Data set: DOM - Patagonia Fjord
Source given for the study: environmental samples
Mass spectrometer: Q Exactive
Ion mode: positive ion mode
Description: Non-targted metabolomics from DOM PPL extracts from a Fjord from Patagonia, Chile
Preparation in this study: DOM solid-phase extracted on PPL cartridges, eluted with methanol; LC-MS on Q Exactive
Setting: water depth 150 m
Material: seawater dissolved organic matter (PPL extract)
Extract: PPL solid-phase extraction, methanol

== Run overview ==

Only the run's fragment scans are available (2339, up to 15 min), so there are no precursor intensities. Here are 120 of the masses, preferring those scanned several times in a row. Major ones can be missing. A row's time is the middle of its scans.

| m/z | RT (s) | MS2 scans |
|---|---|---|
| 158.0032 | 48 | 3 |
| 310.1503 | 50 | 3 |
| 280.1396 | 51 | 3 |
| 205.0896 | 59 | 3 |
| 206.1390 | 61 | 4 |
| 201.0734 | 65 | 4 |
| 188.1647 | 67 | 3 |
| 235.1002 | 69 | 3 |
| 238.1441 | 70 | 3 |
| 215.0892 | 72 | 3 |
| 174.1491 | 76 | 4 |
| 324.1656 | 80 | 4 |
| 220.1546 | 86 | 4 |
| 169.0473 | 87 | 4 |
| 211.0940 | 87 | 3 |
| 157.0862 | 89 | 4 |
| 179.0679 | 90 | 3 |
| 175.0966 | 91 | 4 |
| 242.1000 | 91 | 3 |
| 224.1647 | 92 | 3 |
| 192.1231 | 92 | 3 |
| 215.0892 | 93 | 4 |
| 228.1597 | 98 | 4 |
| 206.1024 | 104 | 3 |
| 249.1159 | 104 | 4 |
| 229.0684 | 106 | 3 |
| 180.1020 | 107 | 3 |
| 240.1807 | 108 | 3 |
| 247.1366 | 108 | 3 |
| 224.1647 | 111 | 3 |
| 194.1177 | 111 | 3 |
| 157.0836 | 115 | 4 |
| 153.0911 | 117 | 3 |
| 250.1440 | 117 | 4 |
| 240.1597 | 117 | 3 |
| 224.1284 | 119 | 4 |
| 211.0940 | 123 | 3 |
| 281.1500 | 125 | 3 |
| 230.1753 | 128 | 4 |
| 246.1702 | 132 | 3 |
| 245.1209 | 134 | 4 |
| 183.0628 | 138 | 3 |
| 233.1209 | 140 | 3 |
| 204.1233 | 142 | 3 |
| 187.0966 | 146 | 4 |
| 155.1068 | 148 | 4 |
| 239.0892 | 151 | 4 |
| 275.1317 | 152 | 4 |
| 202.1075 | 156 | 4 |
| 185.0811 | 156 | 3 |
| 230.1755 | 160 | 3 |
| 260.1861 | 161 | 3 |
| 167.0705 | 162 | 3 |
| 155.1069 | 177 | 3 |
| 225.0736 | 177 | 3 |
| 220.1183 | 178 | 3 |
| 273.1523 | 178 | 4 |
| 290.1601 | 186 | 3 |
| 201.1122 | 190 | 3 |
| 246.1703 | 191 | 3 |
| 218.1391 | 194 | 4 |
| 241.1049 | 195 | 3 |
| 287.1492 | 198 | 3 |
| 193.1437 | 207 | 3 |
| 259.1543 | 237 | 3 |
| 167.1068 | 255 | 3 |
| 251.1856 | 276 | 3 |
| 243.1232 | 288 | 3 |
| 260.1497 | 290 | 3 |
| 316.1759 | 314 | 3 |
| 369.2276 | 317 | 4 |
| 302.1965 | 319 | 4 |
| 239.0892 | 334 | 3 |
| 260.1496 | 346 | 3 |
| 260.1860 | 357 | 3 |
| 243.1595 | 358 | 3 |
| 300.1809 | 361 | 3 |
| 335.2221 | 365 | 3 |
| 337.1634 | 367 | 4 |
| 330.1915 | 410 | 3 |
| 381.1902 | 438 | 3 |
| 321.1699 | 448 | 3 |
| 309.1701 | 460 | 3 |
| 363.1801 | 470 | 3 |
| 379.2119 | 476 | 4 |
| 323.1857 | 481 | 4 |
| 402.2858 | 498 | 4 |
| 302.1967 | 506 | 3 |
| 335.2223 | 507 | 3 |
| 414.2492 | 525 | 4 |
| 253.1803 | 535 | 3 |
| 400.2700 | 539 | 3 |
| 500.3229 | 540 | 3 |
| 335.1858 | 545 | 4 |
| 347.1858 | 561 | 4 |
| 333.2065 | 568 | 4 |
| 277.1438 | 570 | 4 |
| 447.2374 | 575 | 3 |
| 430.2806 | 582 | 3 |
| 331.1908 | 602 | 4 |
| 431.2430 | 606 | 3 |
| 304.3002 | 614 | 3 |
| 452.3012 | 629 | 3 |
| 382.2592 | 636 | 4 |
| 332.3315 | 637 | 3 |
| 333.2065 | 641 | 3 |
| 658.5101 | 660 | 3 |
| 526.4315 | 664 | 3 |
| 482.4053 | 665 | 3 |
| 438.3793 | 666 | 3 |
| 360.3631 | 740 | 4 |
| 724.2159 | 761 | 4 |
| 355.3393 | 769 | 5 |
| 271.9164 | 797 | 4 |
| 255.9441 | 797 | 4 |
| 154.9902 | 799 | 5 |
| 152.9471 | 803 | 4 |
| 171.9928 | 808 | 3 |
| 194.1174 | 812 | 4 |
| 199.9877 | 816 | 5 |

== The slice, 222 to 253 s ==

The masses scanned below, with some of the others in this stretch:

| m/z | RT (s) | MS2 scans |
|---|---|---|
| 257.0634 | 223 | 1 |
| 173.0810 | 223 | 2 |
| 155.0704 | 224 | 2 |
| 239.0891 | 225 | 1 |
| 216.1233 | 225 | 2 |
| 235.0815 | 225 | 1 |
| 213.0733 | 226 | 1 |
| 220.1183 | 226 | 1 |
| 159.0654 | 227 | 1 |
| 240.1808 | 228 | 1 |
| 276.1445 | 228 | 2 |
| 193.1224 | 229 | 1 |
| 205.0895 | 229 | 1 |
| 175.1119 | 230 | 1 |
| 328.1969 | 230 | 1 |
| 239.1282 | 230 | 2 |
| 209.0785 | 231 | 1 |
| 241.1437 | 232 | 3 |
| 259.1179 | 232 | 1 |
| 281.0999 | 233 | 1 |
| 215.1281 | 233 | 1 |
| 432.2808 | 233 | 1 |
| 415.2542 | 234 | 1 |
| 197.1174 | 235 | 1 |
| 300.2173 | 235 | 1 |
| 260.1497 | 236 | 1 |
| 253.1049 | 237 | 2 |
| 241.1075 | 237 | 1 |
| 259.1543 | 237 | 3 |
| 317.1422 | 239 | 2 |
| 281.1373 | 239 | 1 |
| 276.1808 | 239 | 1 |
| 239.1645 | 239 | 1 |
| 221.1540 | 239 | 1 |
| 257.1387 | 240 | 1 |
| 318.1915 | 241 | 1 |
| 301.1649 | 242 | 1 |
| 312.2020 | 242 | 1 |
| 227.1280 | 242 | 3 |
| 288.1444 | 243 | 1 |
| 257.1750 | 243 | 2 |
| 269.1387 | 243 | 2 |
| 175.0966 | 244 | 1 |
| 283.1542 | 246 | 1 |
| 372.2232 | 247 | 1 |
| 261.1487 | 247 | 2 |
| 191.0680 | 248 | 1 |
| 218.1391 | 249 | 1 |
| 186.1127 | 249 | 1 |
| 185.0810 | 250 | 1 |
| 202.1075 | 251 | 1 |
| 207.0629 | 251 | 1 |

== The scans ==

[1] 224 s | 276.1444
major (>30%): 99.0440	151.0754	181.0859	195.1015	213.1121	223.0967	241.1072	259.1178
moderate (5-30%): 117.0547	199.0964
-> Ion formula C12H22NO6+; adduct and structure open.
Peak formulas, by exact mass:
m/z 99.0440 C5H7O2+
m/z 117.0547 C5H9O3+
m/z 151.0754 C9H11O2+
m/z 181.0859 C10H13O3+
m/z 195.1015 C11H15O3+
m/z 199.0964 C10H15O4+ (loss of C2H7NO2)
m/z 213.1121 C11H17O4+ (loss of CH5NO2)
m/z 223.0967 C12H15O4+ (loss of 2 H2O + NH3)
m/z 241.1072 C12H17O5+ (loss of H2O + NH3)
m/z 259.1178 C12H19O6+ (loss of NH3)

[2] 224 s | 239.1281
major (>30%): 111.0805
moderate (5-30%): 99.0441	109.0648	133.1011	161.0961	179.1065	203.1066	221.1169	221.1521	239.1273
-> Likely formula C13H18O4 ([M+H]+, ion C13H19O4+).
Peak formulas, by exact mass:
m/z 99.0441 C5H7O2+
m/z 109.0648 C7H9O+
m/z 111.0805 C7H11O+
m/z 161.0961 C11H13O+ (loss of C2H6O3)
m/z 179.1065 C11H15O2+ (loss of C2H4O2)
m/z 203.1066 C13H15O2+ (loss of 2 H2O)
m/z 221.1169 C13H17O3+ (loss of H2O)
m/z 239.1273 C13H19O4+ precursor

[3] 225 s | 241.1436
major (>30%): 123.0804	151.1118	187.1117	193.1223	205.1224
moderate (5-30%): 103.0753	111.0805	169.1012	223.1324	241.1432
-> Ion formula C13H21O4+; adduct and structure open.
Peak formulas, by exact mass:
m/z 103.0753 C5H11O2+
m/z 111.0805 C7H11O+
m/z 151.1118 C10H15O+ (loss of C3H6O3)
m/z 169.1012 C13H13+
m/z 187.1117 C13H15O+ (loss of 3 H2O)
m/z 193.1223 C12H17O2+ (loss of CH4O2)
m/z 205.1224 C13H17O2+ (loss of 2 H2O)
m/z 223.1324 C13H19O3+ (loss of H2O)
m/z 241.1432 C13H21O4+ precursor

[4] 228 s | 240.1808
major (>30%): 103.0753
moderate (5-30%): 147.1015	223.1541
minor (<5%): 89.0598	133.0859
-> Best structure, with high confidence: Tetraglyme, COCCOCCOCCOCCOC (C10H22O5, [M+NH4]+). Likely class: Organooxygen compounds.
Peak formulas, by exact mass:
m/z 103.0753 C5H11O2+ from *CCOCCOC
m/z 147.1015 C7H15O3+ from *CCOCCOCCOC
m/z 223.1541 C10H23O5+ (loss of NH3)
Structure candidates for C10H22O5 [M+NH4]+, most likely first:
Tetraglyme, COCCOCCOCCOCCOC (0.97)
something else (0.03)

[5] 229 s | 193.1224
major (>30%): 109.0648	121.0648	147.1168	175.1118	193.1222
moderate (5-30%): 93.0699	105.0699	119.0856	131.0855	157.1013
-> Ion formula C12H17O2+; adduct and structure open.
Peak formulas, by exact mass:
m/z 93.0699 C7H9+
m/z 105.0699 C8H9+ (loss of C4H8O2)
m/z 109.0648 C7H9O+ (loss of C5H8O)
m/z 119.0856 C9H11+ (loss of C3H6O2)
m/z 131.0855 C10H11+ (loss of C2H6O2)
m/z 147.1168 C11H15+ (loss of CH2O2)
m/z 157.1013 C12H13+ (loss of 2 H2O)
m/z 175.1118 C12H15O+ (loss of H2O)
m/z 193.1222 C12H17O2+ precursor

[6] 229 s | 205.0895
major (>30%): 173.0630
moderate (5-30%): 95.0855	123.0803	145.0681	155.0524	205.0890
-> Ion formula C9H17O3S+; adduct and structure open.
Peak formulas, by exact mass:
m/z 95.0855 C7H11+
m/z 145.0681 C7H13OS+ (loss of C2H4O2)
m/z 155.0524 C8H11OS+
m/z 173.0630 C8H13O2S+ (loss of CH4O)
m/z 205.0890 C9H17O3S+ precursor

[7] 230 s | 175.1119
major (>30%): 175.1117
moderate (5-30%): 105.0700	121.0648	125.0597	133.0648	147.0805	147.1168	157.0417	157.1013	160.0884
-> Ion formula C12H15O+; adduct and structure open.
Peak formulas, by exact mass:
m/z 105.0700 C8H9+ (loss of C4H6O)
m/z 133.0648 C9H9O+ (loss of C3H6)
m/z 147.0805 C10H11O+ (loss of C2H4)
m/z 147.1168 C11H15+ (loss of CO)
m/z 157.1013 C12H13+ (loss of H2O)
m/z 160.0884 C11H12O+•
m/z 175.1117 C12H15O+ precursor

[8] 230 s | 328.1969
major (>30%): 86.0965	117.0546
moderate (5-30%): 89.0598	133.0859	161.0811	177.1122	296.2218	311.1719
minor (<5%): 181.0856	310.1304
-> Ion formula C13H30NO8+; adduct and structure open.
Peak formulas, by exact mass:
m/z 89.0598 C4H9O2+
m/z 117.0546 C5H9O3+
m/z 161.0811 C7H13O4+
m/z 177.1122 C8H17O4+
m/z 181.0856 C10H13O3+

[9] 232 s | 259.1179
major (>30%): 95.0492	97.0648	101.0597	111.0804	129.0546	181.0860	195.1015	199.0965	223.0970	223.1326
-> Ion formula C12H19O6+; adduct and structure open.
Peak formulas, by exact mass:
m/z 95.0492 C6H7O+
m/z 97.0648 C6H9O+
m/z 101.0597 C5H9O2+
m/z 111.0804 C7H11O+
m/z 129.0546 C6H9O3+
m/z 181.0860 C10H13O3+ (loss of C2H6O3)
m/z 195.1015 C11H15O3+ (loss of CH2O2 + H2O)
m/z 199.0965 C10H15O4+ (loss of C2H4O2)
m/z 223.0970 C12H15O4+ (loss of 2 H2O)

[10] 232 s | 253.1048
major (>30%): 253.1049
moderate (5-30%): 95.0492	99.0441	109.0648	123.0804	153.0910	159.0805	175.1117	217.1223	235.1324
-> Likely formula C11H18O5 ([M+Na]+, ion C11H18NaO5+). A better scan would help confirm this.
Peak formulas, by exact mass:
m/z 95.0492 C6H7O+
m/z 99.0441 C5H7O2+
m/z 109.0648 C7H9O+
m/z 153.0910 C9H13O2+
m/z 159.0805 C11H11O+
m/z 253.1049 C11H18NaO5+ precursor

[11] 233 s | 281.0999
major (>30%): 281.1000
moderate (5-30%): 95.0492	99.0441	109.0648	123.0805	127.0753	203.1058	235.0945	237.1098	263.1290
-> Best ion formula, uncertain: C12H18NaO6+.
Peak formulas, by exact mass:
m/z 95.0492 C6H7O+
m/z 99.0441 C5H7O2+
m/z 109.0648 C7H9O+
m/z 127.0753 C7H11O2+
m/z 235.0945 C11H16NaO4+ (loss of CH2O2)
m/z 237.1098 C11H18NaO4+ (loss of CO2)
m/z 281.1000 C12H18NaO6+ precursor

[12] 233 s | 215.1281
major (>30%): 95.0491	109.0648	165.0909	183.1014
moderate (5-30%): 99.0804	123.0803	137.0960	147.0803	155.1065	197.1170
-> Ion formula C11H19O4+; adduct and structure open.
Peak formulas, by exact mass:
m/z 95.0491 C6H7O+
m/z 99.0804 C6H11O+
m/z 109.0648 C7H9O+
m/z 137.0960 C9H13O+ (loss of C2H6O3)
m/z 147.0803 C10H11O+
m/z 155.1065 C9H15O2+ (loss of C2H4O2)
m/z 183.1014 C10H15O3+ (loss of CH4O)
m/z 197.1170 C11H17O3+ (loss of H2O)

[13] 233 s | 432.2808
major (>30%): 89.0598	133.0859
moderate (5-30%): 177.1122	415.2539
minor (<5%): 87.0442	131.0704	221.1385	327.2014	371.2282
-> [M+NH4]+ of C18H38O10, probably Nonaethylene glycol, OCCOCCOCCOCCOCCOCCOCCOCCOCCO. Likely class: Organooxygen compounds.
Peak formulas, by exact mass:
m/z 87.0442 C4H7O2+
m/z 89.0598 C4H9O2+ from *CCOCCO
m/z 177.1122 C8H17O4+ from *CCOCCOCCOCCO
m/z 415.2539 C18H39O10+ (loss of NH3)
Structure candidates for C18H38O10 [M+NH4]+, most likely first:
Nonaethylene glycol, OCCOCCOCCOCCOCCOCCOCCOCCOCCO (0.88)
something else (0.12)

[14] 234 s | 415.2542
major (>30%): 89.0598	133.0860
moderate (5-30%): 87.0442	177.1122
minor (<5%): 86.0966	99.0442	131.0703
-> Elutes with scan 13, and the two masses fit one molecule, C18H38O10, as [M+NH4]+ there and [M+H]+ here. Best structure, with high confidence: Nonaethylene glycol, OCCOCCOCCOCCOCCOCCOCCOCCOCCO (C18H38O10, [M+H]+). Likely class: Organooxygen compounds.
Peak formulas, by exact mass:
m/z 87.0442 C4H7O2+
m/z 89.0598 C4H9O2+ from *CCOCCO
m/z 177.1122 C8H17O4+ from *CCOCCOCCOCCO
Structure candidates for C18H38O10 [M+H]+, most likely first:
Nonaethylene glycol, OCCOCCOCCOCCOCCOCCOCCOCCOCCO (0.92)
something else (0.08)

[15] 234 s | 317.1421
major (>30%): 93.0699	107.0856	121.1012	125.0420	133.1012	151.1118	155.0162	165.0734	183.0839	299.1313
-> Losses from the precursor: H2O to 299.1313. Candidate ion formulas, none certain: C15H25O5S+, score 0.74; C17H22N2O2P+, score 0.14; C18H22ClN2O+, score 0.12. Under C15H25O5S+: fragment formulas: 299.1313 C15H23O4S+, 183.0839 C10H15OS+, 165.0734 C10H13S+, 155.0162 C7H7O2S+, 151.1118 C10H15O+, 125.0420 C7H9S+, 107.0856 C8H11+, 93.0699 C7H9+.

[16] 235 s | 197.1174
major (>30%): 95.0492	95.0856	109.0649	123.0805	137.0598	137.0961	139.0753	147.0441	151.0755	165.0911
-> Ion formula C11H17O3+; adduct and structure open.
Peak formulas, by exact mass:
m/z 95.0492 C6H7O+
m/z 95.0856 C7H11+
m/z 109.0649 C7H9O+ (loss of C4H8O2)
m/z 137.0598 C8H9O2+ (loss of C3H8O)
m/z 137.0961 C9H13O+ (loss of C2H4O2)
m/z 139.0753 C8H11O2+ (loss of C3H6O)
m/z 151.0755 C9H11O2+ (loss of C2H6O)

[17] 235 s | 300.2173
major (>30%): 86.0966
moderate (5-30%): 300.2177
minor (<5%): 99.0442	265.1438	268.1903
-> Best ion formula, uncertain: C16H30NO4+.
Peak formulas, by exact mass:
m/z 86.0966 C5H12N+
m/z 300.2177 C16H30NO4+ precursor

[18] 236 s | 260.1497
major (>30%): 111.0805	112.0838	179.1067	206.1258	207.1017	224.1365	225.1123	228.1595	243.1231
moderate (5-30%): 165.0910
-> Best ion formula, uncertain: C12H22NO5+.
Peak formulas, by exact mass:
m/z 111.0805 C7H11O+
m/z 179.1067 C11H15O2+
m/z 207.1017 C12H15O3+ (loss of 2 H2O + NH3)
m/z 225.1123 C12H17O4+ (loss of H2O + NH3)
m/z 243.1231 C12H19O5+ (loss of NH3)

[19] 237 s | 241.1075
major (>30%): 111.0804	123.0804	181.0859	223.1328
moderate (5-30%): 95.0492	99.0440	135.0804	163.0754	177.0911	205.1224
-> Ion formula C12H17O5+; adduct and structure open.
Peak formulas, by exact mass:
m/z 95.0492 C6H7O+
m/z 99.0440 C5H7O2+
m/z 111.0804 C7H11O+
m/z 163.0754 C10H11O2+ (loss of C2H6O3)
m/z 177.0911 C11H13O2+ (loss of CH2O2 + H2O)
m/z 181.0859 C10H13O3+ (loss of C2H4O2)

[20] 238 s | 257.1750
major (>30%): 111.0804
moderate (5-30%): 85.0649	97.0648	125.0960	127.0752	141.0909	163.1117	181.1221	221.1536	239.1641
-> Ion formula C14H25O4+; adduct and structure open.
Peak formulas, by exact mass:
m/z 85.0649 C5H9O+
m/z 97.0648 C6H9O+
m/z 111.0804 C7H11O+
m/z 125.0960 C8H13O+
m/z 127.0752 C7H11O2+
m/z 141.0909 C8H13O2+
m/z 163.1117 C11H15O+
m/z 181.1221 C11H17O2+ (loss of C3H8O2)
m/z 221.1536 C14H21O2+ (loss of 2 H2O)
m/z 239.1641 C14H23O3+ (loss of H2O)

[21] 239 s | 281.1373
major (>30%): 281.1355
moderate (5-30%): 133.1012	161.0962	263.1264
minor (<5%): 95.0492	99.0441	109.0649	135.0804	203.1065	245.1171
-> Losses from the precursor: H2O to 263.1264, 2 H2O to 245.1171. Small ions: 109.0649 C7H9O+, 99.0441 C5H7O2+, 95.0492 C6H7O+.

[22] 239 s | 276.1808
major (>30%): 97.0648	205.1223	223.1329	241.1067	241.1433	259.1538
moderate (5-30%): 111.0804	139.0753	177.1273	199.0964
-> Likely formula C13H22O5 ([M+NH4]+, ion C13H26NO5+).
Peak formulas, by exact mass:
m/z 97.0648 C6H9O+
m/z 111.0804 C7H11O+
m/z 139.0753 C8H11O2+
m/z 177.1273 C12H17O+
m/z 199.0964 C10H15O4+
m/z 205.1223 C13H17O2+
m/z 223.1329 C13H19O3+ (loss of 2 H2O + NH3)
m/z 241.1433 C13H21O4+ (loss of H2O + NH3)
m/z 259.1538 C13H23O5+ (loss of NH3)

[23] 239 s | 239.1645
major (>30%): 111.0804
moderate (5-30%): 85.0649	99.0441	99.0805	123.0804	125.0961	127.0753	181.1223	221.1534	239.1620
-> Ion formula C14H23O3+; adduct and structure open.
Peak formulas, by exact mass:
m/z 85.0649 C5H9O+
m/z 99.0441 C5H7O2+
m/z 99.0805 C6H11O+
m/z 111.0804 C7H11O+
m/z 125.0961 C8H13O+
m/z 127.0753 C7H11O2+
m/z 181.1223 C11H17O2+ (loss of C3H6O)
m/z 221.1534 C14H21O2+ (loss of H2O)
m/z 239.1620 C14H23O3+ precursor

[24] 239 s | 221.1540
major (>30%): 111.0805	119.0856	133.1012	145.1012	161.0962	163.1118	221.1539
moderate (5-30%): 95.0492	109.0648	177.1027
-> Ion formula C14H21O2+; adduct and structure open.
Peak formulas, by exact mass:
m/z 95.0492 C6H7O+
m/z 109.0648 C7H9O+
m/z 111.0805 C7H11O+
m/z 119.0856 C9H11+
m/z 161.0962 C11H13O+ (loss of C3H8O)
m/z 163.1118 C11H15O+ (loss of C3H6O)
m/z 221.1539 C14H21O2+ precursor

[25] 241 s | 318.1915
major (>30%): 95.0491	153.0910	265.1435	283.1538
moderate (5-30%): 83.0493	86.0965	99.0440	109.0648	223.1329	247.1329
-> Ion formula C15H28NO6+; adduct and structure open.
Peak formulas, by exact mass:
m/z 83.0493 C5H7O+
m/z 95.0491 C6H7O+
m/z 99.0440 C5H7O2+
m/z 109.0648 C7H9O+
m/z 153.0910 C9H13O2+
m/z 223.1329 C13H19O3+
m/z 247.1329 C15H19O3+
m/z 265.1435 C15H21O4+ (loss of 2 H2O + NH3)
m/z 283.1538 C15H23O5+ (loss of H2O + NH3)

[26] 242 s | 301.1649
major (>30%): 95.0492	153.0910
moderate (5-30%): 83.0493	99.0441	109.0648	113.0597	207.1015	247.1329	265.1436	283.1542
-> Likely formula C15H24O6 ([M+H]+, ion C15H25O6+).
Peak formulas, by exact mass:
m/z 83.0493 C5H7O+
m/z 95.0492 C6H7O+
m/z 99.0441 C5H7O2+
m/z 109.0648 C7H9O+
m/z 113.0597 C6H9O2+
m/z 153.0910 C9H13O2+
m/z 207.1015 C12H15O3+
m/z 247.1329 C15H19O3+ (loss of 3 H2O)
m/z 265.1436 C15H21O4+ (loss of 2 H2O)
m/z 283.1542 C15H23O5+ (loss of H2O)

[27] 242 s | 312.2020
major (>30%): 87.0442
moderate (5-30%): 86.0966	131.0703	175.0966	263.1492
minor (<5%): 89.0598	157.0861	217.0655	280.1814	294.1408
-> Likely formula C13H26O7 ([M+NH4]+, ion C13H30NO7+). Likely class: Organooxygen compounds.
Peak formulas, by exact mass:
m/z 87.0442 C4H7O2+
m/z 89.0598 C4H9O2+
m/z 131.0703 C6H11O3+
m/z 263.1492 C12H23O6+
Structure candidates for C13H26O7 [M+NH4]+, most likely first:
COCCOCCOCCOCCOCCOC(C)=O (0.18)
2-methoxy-1,4,7,10,13,16-hexaoxacyclooctadecane, COC1COCCOCCOCCOCCOCCO1 (0.07)
COCCOCCOCCOCCOCCOCC=O (0.03)
something else (0.72)

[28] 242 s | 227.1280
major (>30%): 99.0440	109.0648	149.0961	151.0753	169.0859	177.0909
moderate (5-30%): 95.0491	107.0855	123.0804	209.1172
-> Likely formula C12H18O4 ([M+H]+, ion C12H19O4+).
Peak formulas, by exact mass:
m/z 95.0491 C6H7O+
m/z 99.0440 C5H7O2+
m/z 107.0855 C8H11+
m/z 109.0648 C7H9O+
m/z 151.0753 C9H11O2+ (loss of C3H8O2)
m/z 169.0859 C9H13O3+ (loss of C3H6O)
m/z 177.0909 C11H13O2+
m/z 209.1172 C12H17O3+ (loss of H2O)

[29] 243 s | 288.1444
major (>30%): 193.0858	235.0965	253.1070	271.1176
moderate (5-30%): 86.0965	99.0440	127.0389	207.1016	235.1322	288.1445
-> Ion formula C13H22NO6+; adduct and structure open.
Peak formulas, by exact mass:
m/z 99.0440 C5H7O2+
m/z 127.0389 C6H7O3+
m/z 193.0858 C11H13O3+
m/z 207.1016 C12H15O3+
m/z 235.0965 C13H15O4+ (loss of 2 H2O + NH3)
m/z 253.1070 C13H17O5+ (loss of H2O + NH3)
m/z 271.1176 C13H19O6+ (loss of NH3)
m/z 288.1445 C13H22NO6+ precursor

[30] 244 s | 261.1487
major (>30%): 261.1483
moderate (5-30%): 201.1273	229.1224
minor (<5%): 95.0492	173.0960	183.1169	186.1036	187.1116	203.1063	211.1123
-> Ion formula C16H21O3+; adduct and structure open.
Peak formulas, by exact mass:
m/z 95.0492 C6H7O+
m/z 173.0960 C12H13O+ (loss of C4H8O2)
m/z 183.1169 C14H15+ (loss of C2H6O3)
m/z 186.1036 C13H14O+•
m/z 187.1116 C13H15O+ (loss of C3H6O2)
m/z 201.1273 C14H17O+ (loss of C2H4O2)
m/z 203.1063 C13H15O2+ (loss of C3H6O)
m/z 211.1123 C15H15O+
m/z 229.1224 C15H17O2+ (loss of CH4O)
m/z 261.1483 C16H21O3+ precursor

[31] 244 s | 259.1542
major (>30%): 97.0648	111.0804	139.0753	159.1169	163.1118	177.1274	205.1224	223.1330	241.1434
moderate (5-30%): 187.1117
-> Elutes with scan 22, and the two masses fit one molecule, C13H22O5, as [M+NH4]+ there and [M+H]+ here. The ion is then C13H23O5+.
Peak formulas, by exact mass:
m/z 97.0648 C6H9O+
m/z 111.0804 C7H11O+
m/z 139.0753 C8H11O2+
m/z 159.1169 C12H15+
m/z 163.1118 C11H15O+
m/z 177.1274 C12H17O+
m/z 187.1117 C13H15O+
m/z 205.1224 C13H17O2+ (loss of 3 H2O)
m/z 223.1330 C13H19O3+ (loss of 2 H2O)
m/z 241.1434 C13H21O4+ (loss of H2O)

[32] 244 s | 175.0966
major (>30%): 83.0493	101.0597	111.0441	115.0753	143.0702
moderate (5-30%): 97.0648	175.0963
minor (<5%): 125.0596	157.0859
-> Ion formula C8H15O4+; adduct and structure open.
Peak formulas, by exact mass:
m/z 83.0493 C5H7O+ (loss of C3H8O3)
m/z 97.0648 C6H9O+ (loss of C2H6O3)
m/z 101.0597 C5H9O2+ (loss of C3H6O2)
m/z 111.0441 C6H7O2+
m/z 115.0753 C6H11O2+ (loss of C2H4O2)
m/z 143.0702 C7H11O3+ (loss of CH4O)
m/z 175.0963 C8H15O4+ precursor

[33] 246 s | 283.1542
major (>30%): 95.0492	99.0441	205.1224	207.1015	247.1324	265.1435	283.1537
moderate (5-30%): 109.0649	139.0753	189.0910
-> Ion formula C15H23O5+; adduct and structure open.
Peak formulas, by exact mass:
m/z 95.0492 C6H7O+
m/z 99.0441 C5H7O2+
m/z 109.0649 C7H9O+
m/z 139.0753 C8H11O2+
m/z 189.0910 C12H13O2+
m/z 205.1224 C13H17O2+ (loss of C2H6O3)
m/z 207.1015 C12H15O3+ (loss of C3H8O2)
m/z 247.1324 C15H19O3+ (loss of 2 H2O)
m/z 265.1435 C15H21O4+ (loss of H2O)
m/z 283.1537 C15H23O5+ precursor

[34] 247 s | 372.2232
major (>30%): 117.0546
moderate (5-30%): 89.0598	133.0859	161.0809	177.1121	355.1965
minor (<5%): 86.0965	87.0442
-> [M+NH4]+ of C15H30O9, probably COC(=O)COCCOCCOCCOCCOCCOCCO. Likely class: Carboxylic acids and derivatives.
Peak formulas, by exact mass:
m/z 89.0598 C4H9O2+ from *CCOCCO
m/z 117.0546 C5H9O3+
m/z 161.0809 C7H13O4+
m/z 177.1121 C8H17O4+ from *CCOCCOCCOCCO
m/z 355.1965 C15H31O9+ (loss of NH3)
Structure candidates for C15H30O9 [M+NH4]+, most likely first:
COC(=O)COCCOCCOCCOCCOCCOCCO (0.73)
O=C(O)CCOCCOCCOCCOCCOCCOCCO (0.05)
something else (0.22)

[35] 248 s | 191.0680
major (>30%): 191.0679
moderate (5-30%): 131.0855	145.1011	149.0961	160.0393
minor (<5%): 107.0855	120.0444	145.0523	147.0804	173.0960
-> Ion formula C9H12NaO3+; adduct and structure open. This ion alone may not settle the call.

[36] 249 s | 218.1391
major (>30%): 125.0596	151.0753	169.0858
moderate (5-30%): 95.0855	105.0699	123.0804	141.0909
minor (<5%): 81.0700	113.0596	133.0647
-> Ion formula C10H20NO4+; adduct and structure open.
Peak formulas, by exact mass:
m/z 95.0855 C7H11+
m/z 105.0699 C8H9+
m/z 141.0909 C8H13O2+ (loss of C2H7NO2)
m/z 151.0753 C9H11O2+
m/z 169.0858 C9H13O3+

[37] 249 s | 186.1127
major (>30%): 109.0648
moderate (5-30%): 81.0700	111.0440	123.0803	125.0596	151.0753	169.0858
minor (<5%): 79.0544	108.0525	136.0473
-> Likely formula C9H12O3 ([M+NH4]+, ion C9H16NO3+).
Peak formulas, by exact mass:
m/z 81.0700 C6H9+
m/z 109.0648 C7H9O+ (loss of C2H7NO2)
m/z 111.0440 C6H7O2+ (loss of C3H9NO)
m/z 151.0753 C9H11O2+ (loss of H2O + NH3)
m/z 169.0858 C9H13O3+ (loss of NH3)
Structure candidates for C9H12O3 [M+NH4]+, most likely first:
3-methyl-2-(3-oxobutyl)-2H-furan-5-one, CC(=O)CCC1OC(=O)C=C1C (0.08)
3,5-dimethyl-5-(2-oxopropyl)furan-2-one, CC(=O)CC1(C)C=C(C)C(=O)O1 (0.03)
something else (0.89)

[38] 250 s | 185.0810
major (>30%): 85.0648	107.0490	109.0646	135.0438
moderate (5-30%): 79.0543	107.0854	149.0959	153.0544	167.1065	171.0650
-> Ion formula C9H13O4+; adduct and structure open.
Peak formulas, by exact mass:
m/z 79.0543 C6H7+
m/z 85.0648 C5H9O+
m/z 107.0490 C7H7O+ (loss of C2H6O3)
m/z 107.0854 C8H11+ (loss of CH2O4)
m/z 109.0646 C7H9O+ (loss of C2H4O3)
m/z 135.0438 C8H7O2+
m/z 153.0544 C8H9O3+ (loss of CH4O)
m/z 171.0650 C8H11O4+ (loss of CH2)

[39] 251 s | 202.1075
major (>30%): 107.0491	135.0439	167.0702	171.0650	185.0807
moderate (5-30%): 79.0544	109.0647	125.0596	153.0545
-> Likely formula C9H12O4 ([M+NH4]+, ion C9H16NO4+).
Peak formulas, by exact mass:
m/z 79.0544 C6H7+
m/z 107.0491 C7H7O+
m/z 109.0647 C7H9O+ (loss of C2H7NO3)
m/z 135.0439 C8H7O2+
m/z 153.0545 C8H9O3+
m/z 167.0702 C9H11O3+ (loss of H2O + NH3)
m/z 171.0650 C8H11O4+ (loss of CH5N)
m/z 185.0807 C9H13O4+ (loss of NH3)

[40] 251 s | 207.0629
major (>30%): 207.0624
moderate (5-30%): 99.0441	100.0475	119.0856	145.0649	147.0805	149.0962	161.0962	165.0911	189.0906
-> Elutes with scan 39, and the two masses fit one molecule, C9H12O4, as [M+NH4]+ there and [M+Na]+ here. So this ion is probably C9H12NaO4+.

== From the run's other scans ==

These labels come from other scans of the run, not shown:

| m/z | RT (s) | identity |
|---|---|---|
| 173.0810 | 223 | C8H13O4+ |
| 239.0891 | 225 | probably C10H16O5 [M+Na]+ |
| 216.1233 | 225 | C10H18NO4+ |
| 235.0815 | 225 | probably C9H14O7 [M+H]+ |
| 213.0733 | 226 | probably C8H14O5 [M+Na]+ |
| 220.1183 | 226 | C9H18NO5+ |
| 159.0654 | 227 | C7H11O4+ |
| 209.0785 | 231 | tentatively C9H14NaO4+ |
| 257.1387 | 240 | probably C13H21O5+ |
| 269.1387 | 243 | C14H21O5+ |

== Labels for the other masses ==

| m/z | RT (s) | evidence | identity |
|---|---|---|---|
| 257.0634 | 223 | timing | probably [M+Na]+ of the molecule that gives 235.0815 (C9H14O7) |
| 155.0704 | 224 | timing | probably [M+H-2H2O]+ of the molecule that gives 213.0733 (C8H14O5) |
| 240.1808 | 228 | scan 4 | Tetraglyme, C10H22O5 [M+NH4]+, usually a lab contaminant |
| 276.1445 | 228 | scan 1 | C12H22NO6+ |
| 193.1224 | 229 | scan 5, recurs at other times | C12H17O2+ (perhaps background, or a peak's tail) |
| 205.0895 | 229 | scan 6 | C9H17O3S+ |
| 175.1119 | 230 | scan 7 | C12H15O+ |
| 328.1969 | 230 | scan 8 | C13H30NO8+ |
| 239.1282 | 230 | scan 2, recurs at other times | probably C13H18O4 [M+H]+ (perhaps background, or a peak's tail) |
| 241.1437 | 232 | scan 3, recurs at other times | C13H21O4+ (perhaps background, or a peak's tail) |
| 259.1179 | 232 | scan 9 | C12H19O6+ |
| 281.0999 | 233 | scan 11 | tentatively C12H18NaO6+ |
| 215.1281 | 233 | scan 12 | C11H19O4+ |
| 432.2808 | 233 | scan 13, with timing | probably [M+NH4]+ of the molecule that gives 415.2542 (Nonaethylene glycol), usually a lab contaminant |
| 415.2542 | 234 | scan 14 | Nonaethylene glycol, C18H38O10 [M+H]+, usually a lab contaminant |
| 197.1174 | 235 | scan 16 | C11H17O3+ |
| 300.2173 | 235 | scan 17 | tentatively C16H30NO4+ |
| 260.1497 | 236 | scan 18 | tentatively C12H22NO5+ |
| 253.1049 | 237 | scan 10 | probably C11H18O5 [M+Na]+ |
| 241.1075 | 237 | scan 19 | C12H17O5+ |
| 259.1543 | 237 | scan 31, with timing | probably [M+H]+ of the molecule that gives 276.1808 (C13H22O5) |
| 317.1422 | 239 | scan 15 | unknown |
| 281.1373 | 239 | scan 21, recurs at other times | unknown (perhaps background, or a peak's tail) |
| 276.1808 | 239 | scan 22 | probably C13H22O5 [M+NH4]+ |
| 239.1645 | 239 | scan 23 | C14H23O3+ |
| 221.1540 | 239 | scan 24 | C14H21O2+ |
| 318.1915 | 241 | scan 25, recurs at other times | C15H28NO6+ (perhaps background, or a peak's tail) |
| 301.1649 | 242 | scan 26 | probably C15H24O6 [M+H]+ |
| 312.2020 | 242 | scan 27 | probably C13H26O7 [M+NH4]+ |
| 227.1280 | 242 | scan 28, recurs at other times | probably C12H18O4 [M+H]+ (perhaps background, or a peak's tail) |
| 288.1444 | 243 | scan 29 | C13H22NO6+ |
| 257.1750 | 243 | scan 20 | C14H25O4+ |
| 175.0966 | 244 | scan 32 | C8H15O4+ |
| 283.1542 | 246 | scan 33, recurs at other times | C15H23O5+ (perhaps background, or a peak's tail) |
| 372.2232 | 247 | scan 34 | likely COC(=O)COCCOCCOCCOCCOCCOCCO, C15H30O9 [M+NH4]+, usually a lab contaminant |
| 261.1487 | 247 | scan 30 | C16H21O3+ |
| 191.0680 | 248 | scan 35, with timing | probably [M+Na]+ of the molecule that gives 186.1127 (C9H12O3) |
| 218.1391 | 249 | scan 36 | C10H20NO4+ |
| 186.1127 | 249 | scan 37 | probably C9H12O3 [M+NH4]+ |
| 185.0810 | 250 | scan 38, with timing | probably [M+H]+ of the molecule that gives 202.1075 (C9H12O4) |
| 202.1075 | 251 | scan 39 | probably C9H12O4 [M+NH4]+ |
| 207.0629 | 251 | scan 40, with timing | probably [M+Na]+ of the molecule that gives 202.1075 (C9H12O4) |

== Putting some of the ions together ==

- At 225 s, 2 masses probably come from one molecule, C9H14O7: 235.0815 [M+H]+ and 257.0634 [M+Na]+.
- At 226 s, 2 masses probably come from one molecule, C8H14O5: 213.0733 [M+Na]+ and 155.0704 [M+H-2H2O]+.
- At 234 s, 2 masses probably come from one molecule, Nonaethylene glycol (C18H38O10), usually a lab contaminant: 415.2542 [M+H]+ and 432.2808 [M+NH4]+.
- At 239 s, 2 masses probably come from one molecule, C13H22O5: 276.1808 [M+NH4]+ and 259.1543 [M+H]+.
- At 249 s, 2 masses probably come from one molecule, C9H12O3: 186.1127 [M+NH4]+ and 191.0680 [M+Na]+.
- At 251 s, 3 masses probably come from one molecule, C9H12O4: 202.1075 [M+NH4]+, 185.0810 [M+H]+ and 207.0629 [M+Na]+.